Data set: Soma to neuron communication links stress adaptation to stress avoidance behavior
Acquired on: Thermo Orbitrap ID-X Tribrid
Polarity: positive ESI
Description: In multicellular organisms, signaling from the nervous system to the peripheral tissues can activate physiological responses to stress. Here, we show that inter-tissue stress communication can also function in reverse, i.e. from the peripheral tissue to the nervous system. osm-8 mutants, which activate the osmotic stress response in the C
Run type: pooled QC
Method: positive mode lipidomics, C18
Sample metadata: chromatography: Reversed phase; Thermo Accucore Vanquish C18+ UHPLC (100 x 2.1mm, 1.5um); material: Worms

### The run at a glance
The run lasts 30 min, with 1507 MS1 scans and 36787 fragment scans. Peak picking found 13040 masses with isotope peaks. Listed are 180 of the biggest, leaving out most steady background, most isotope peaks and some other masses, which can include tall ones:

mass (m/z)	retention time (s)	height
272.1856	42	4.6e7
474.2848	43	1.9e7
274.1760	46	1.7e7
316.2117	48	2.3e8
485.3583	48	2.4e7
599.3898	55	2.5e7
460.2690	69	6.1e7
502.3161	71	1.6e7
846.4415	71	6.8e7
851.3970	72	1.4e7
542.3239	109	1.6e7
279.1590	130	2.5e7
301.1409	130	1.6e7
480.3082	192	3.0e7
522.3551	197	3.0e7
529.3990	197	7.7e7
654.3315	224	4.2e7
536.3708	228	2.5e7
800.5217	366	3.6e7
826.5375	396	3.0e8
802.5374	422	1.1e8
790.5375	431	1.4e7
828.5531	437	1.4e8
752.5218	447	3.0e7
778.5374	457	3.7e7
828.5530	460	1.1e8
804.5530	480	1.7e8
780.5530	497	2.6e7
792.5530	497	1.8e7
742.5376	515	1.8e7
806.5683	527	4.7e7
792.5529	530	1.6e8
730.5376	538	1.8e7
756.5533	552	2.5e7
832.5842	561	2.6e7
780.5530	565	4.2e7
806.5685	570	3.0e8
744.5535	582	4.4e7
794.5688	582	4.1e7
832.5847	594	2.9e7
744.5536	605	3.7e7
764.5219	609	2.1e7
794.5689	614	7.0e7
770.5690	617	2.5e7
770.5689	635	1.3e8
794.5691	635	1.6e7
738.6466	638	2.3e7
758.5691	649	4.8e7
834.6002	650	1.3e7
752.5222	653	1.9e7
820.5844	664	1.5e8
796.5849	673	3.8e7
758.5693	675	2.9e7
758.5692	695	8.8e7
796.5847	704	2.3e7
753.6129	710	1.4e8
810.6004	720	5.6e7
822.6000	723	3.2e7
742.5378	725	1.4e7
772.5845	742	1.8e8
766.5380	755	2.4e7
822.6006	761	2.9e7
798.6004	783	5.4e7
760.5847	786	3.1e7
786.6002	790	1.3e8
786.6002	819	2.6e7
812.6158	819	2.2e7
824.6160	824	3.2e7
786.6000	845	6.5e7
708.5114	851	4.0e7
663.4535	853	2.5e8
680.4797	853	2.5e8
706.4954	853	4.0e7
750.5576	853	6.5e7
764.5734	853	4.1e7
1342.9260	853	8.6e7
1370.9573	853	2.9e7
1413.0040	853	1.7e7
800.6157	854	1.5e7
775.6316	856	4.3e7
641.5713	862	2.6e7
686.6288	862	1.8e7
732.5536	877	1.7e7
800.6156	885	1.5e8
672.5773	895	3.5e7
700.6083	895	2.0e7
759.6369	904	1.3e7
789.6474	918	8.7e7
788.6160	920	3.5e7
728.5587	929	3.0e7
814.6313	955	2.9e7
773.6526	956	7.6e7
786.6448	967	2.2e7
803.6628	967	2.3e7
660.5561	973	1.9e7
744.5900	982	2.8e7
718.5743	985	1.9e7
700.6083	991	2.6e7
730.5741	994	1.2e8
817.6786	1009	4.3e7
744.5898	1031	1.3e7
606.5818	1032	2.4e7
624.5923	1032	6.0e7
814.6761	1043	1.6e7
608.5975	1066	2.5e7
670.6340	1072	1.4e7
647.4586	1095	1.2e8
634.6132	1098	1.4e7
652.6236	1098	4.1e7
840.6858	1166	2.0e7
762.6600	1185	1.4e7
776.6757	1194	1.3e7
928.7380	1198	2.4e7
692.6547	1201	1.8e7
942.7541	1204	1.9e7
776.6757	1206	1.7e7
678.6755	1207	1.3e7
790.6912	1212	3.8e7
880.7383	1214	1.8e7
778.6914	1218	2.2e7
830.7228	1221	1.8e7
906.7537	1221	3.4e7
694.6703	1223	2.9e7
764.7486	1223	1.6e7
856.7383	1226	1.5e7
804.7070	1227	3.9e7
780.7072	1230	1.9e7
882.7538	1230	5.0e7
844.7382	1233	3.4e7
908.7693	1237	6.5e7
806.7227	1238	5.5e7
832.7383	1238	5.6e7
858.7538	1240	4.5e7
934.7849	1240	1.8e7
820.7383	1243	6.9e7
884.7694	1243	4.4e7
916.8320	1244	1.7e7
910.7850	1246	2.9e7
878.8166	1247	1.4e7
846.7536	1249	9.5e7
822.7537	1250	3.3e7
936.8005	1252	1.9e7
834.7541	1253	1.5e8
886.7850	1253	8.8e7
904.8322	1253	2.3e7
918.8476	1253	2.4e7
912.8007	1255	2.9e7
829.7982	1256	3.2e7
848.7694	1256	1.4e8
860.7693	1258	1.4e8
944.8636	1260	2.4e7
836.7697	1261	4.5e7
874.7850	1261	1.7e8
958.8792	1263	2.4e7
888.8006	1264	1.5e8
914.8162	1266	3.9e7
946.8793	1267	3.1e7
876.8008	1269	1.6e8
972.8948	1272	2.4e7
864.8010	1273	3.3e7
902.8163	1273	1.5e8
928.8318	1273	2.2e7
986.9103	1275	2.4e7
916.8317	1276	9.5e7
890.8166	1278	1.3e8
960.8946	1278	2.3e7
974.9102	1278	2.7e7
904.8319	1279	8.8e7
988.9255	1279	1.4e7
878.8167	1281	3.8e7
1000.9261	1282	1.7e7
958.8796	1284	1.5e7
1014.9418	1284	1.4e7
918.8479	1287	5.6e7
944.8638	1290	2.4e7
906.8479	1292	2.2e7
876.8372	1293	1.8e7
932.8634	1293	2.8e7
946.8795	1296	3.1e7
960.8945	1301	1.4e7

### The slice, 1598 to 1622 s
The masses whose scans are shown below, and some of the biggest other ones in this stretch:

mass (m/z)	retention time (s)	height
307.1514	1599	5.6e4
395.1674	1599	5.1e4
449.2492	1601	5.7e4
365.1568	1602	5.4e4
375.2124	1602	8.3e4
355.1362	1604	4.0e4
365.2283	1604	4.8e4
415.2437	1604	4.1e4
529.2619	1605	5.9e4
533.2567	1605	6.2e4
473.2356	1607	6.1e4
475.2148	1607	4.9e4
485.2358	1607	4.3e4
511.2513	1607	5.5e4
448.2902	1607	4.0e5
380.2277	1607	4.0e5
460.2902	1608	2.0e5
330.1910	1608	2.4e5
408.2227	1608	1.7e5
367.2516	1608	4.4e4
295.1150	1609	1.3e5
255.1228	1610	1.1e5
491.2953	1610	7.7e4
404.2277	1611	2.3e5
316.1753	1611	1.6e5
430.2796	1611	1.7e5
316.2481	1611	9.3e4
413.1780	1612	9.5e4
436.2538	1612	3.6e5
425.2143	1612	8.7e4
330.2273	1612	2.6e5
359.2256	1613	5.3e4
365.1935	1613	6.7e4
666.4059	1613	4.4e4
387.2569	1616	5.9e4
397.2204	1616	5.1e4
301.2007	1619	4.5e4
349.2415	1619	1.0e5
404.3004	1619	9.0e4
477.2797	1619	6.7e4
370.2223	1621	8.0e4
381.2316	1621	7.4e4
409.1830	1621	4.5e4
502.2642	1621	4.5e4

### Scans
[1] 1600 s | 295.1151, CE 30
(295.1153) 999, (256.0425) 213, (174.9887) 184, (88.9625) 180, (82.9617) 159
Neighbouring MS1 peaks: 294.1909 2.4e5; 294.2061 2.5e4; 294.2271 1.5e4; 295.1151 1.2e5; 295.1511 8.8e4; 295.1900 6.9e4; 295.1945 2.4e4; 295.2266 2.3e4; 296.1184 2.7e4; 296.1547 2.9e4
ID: Ion formula probably C13H20NaO6+. Another ion of the same compound would help confirm this. The spectrum may be mixed.

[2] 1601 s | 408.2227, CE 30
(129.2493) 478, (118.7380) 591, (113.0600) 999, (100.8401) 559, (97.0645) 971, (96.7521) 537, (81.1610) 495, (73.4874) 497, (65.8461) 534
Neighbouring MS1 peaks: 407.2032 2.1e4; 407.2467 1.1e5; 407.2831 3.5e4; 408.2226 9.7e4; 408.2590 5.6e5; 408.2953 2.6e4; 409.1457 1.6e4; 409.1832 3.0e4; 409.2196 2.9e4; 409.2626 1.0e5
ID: Ion formula probably C18H34NO9+. Another ion of the same compound would help confirm this. Much of the strong signal is not assigned to this ion. The spectrum may be mixed.

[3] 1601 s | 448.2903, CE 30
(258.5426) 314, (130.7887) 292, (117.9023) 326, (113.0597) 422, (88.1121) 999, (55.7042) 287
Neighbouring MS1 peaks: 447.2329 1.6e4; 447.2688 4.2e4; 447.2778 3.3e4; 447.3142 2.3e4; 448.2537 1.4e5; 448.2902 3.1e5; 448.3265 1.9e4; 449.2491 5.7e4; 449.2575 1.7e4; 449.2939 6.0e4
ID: Composition C22H42NO8+; not identified further. This scan alone may not settle the call.
Peak assignments:
- 113.0597 C6H9O2+

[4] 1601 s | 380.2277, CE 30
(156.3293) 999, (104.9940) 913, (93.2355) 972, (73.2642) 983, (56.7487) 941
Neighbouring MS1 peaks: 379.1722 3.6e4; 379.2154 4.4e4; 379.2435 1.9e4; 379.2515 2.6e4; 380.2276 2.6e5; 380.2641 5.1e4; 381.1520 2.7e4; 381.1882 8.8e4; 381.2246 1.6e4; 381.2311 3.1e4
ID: Composition C17H34NO8+; not identified further. This scan alone may not settle the call. Much of the strong signal is not assigned to this ion.

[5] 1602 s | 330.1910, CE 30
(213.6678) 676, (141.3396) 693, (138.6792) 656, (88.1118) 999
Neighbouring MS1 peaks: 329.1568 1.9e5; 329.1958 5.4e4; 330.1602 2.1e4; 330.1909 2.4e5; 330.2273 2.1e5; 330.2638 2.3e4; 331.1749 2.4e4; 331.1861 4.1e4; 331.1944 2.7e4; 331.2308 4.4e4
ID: Ion formula probably C16H28NO6+. This scan alone may not settle the call. Much of the strong signal is not assigned to this ion. The spectrum may be mixed.

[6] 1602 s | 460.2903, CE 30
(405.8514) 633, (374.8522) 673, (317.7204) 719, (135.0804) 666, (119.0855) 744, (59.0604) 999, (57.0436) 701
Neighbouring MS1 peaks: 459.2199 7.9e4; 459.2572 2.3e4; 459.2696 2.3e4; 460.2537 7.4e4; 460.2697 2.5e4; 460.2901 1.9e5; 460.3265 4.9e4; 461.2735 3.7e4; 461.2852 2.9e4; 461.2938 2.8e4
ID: Ion formula probably C23H42NO8+. The call may need more than this one scan. Much of the strong signal is not assigned to this ion. The spectrum may be mixed.

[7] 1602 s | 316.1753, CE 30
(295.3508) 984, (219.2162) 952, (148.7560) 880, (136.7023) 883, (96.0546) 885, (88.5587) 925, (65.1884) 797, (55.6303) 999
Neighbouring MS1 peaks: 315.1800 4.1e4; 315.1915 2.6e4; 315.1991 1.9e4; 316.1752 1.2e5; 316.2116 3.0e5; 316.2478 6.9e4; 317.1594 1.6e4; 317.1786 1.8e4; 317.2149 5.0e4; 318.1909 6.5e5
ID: Ion formula probably C15H26NO6+. This scan alone may not settle the call. Much of the strong signal is not assigned to this ion. The spectrum may be mixed.

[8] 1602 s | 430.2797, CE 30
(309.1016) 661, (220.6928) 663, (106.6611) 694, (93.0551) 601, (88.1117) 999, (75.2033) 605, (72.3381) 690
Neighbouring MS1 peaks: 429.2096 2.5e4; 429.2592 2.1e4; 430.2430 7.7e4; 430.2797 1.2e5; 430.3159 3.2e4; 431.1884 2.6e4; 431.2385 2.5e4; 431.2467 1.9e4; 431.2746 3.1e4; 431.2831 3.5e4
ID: Ion formula probably C22H40NO7+. Another ion of the same compound would help confirm this. Much of the strong signal is not assigned to this ion.

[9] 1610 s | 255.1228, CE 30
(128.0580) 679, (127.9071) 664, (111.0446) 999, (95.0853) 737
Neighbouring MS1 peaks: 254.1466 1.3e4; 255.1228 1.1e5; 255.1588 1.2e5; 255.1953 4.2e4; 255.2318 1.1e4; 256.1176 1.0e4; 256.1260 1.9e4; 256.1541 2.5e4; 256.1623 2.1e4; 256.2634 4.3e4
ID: Composition C13H19O5+; not identified further. Another ion of the same compound would help confirm this.
Peak assignments:
- 111.0446 C6H7O2+
- 95.0853 C7H11+

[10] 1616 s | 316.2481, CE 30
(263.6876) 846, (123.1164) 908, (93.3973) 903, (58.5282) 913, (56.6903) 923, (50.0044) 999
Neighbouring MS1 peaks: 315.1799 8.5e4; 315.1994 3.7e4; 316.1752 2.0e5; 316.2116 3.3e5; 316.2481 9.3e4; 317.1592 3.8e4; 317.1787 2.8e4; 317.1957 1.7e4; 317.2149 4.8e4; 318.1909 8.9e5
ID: Composition C17H34NO4+; not identified further. This scan alone may not settle the call. Much of the strong signal is not assigned to this ion. The spectrum may be mixed.

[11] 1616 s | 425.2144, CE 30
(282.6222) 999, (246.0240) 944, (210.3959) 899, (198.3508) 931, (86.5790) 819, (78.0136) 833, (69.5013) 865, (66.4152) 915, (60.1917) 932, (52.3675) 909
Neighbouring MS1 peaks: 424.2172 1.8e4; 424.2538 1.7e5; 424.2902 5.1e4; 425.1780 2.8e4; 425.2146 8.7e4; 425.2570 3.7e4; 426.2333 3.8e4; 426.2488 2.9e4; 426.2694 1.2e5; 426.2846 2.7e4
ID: Ion formula probably C20H34NaO8+. Another ion of the same compound would help confirm this. Much of the strong signal is not assigned to this ion.

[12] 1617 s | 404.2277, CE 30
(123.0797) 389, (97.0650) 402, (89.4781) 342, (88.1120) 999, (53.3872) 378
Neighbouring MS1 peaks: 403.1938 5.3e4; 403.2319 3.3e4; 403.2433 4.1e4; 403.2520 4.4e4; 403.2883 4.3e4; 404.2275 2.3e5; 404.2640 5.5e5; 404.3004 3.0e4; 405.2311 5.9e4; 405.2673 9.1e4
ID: Ion formula probably C19H34NO8+. Another ion of the same compound would help confirm this. The spectrum may be mixed.
Peak assignments:
- 123.0797 C8H11O+
- 97.0650 C6H9O+
- 88.1120 C5H14N+

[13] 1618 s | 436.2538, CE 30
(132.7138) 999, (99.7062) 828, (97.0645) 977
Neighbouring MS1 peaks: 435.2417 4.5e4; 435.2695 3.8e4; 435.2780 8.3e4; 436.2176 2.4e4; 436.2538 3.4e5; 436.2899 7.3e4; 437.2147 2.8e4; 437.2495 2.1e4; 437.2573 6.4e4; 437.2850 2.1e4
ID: Ion formula probably C20H38NO9+. This scan alone may not settle the call. Much of the strong signal is not assigned to this ion.

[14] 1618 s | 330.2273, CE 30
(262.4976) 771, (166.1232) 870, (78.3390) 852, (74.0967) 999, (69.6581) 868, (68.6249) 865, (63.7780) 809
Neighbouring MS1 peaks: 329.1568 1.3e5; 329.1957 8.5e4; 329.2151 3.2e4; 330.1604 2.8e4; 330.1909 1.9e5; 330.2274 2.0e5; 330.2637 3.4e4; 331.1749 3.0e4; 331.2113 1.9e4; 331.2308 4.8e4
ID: Composition C17H32NO5+; not identified further. This scan alone may not settle the call. Much of the strong signal is not assigned to this ion. The spectrum may be mixed.

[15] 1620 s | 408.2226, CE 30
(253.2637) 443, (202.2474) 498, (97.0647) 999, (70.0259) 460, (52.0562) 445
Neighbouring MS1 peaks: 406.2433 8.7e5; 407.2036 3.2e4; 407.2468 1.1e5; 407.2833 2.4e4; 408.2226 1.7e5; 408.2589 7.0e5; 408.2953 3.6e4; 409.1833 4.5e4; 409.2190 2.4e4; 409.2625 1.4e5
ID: Ion formula probably C18H34NO9+. Another ion of the same compound would help confirm this. The spectrum may be mixed.

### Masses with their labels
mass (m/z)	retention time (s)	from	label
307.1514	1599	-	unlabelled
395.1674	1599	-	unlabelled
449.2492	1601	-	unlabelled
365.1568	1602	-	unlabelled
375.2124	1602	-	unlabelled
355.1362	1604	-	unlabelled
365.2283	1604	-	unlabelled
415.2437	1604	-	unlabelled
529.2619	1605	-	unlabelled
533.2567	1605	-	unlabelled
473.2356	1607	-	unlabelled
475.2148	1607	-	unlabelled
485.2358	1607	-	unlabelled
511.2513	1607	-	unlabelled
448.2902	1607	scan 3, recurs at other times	probably C22H42NO8+ (perhaps background, or a peak's tail)
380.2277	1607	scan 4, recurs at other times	probably C17H34NO8+ (the spectrum may be mixed) (perhaps background, or a peak's tail)
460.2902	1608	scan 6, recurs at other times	tentatively C23H42NO8+ (the spectrum may be mixed) (perhaps background, or a peak's tail)
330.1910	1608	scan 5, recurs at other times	tentatively C16H28NO6+ (the spectrum may be mixed) (perhaps background, or a peak's tail)
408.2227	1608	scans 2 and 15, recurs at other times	tentatively C18H34NO9+ (the spectrum may be mixed) (perhaps background, or a peak's tail)
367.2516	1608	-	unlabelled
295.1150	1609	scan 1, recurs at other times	tentatively C13H20NaO6+ (the spectrum may be mixed) (perhaps background, or a peak's tail)
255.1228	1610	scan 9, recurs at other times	probably C13H19O5+ (perhaps background, or a peak's tail)
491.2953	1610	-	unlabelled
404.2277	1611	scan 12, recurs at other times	tentatively C19H34NO8+ (the spectrum may be mixed) (perhaps background, or a peak's tail)
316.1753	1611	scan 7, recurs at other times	tentatively C15H26NO6+ (the spectrum may be mixed) (perhaps background, or a peak's tail)
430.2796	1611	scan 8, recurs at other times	tentatively C22H40NO7+ (the spectrum may be mixed) (perhaps background, or a peak's tail)
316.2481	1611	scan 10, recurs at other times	probably C17H34NO4+ (the spectrum may be mixed) (perhaps background, or a peak's tail)
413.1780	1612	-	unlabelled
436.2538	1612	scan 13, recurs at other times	tentatively C20H38NO9+ (the spectrum may be mixed) (perhaps background, or a peak's tail)
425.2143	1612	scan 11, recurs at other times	tentatively C20H34NaO8+ (the spectrum may be mixed) (perhaps background, or a peak's tail)
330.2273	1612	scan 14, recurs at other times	probably C17H32NO5+ (the spectrum may be mixed) (perhaps background, or a peak's tail)
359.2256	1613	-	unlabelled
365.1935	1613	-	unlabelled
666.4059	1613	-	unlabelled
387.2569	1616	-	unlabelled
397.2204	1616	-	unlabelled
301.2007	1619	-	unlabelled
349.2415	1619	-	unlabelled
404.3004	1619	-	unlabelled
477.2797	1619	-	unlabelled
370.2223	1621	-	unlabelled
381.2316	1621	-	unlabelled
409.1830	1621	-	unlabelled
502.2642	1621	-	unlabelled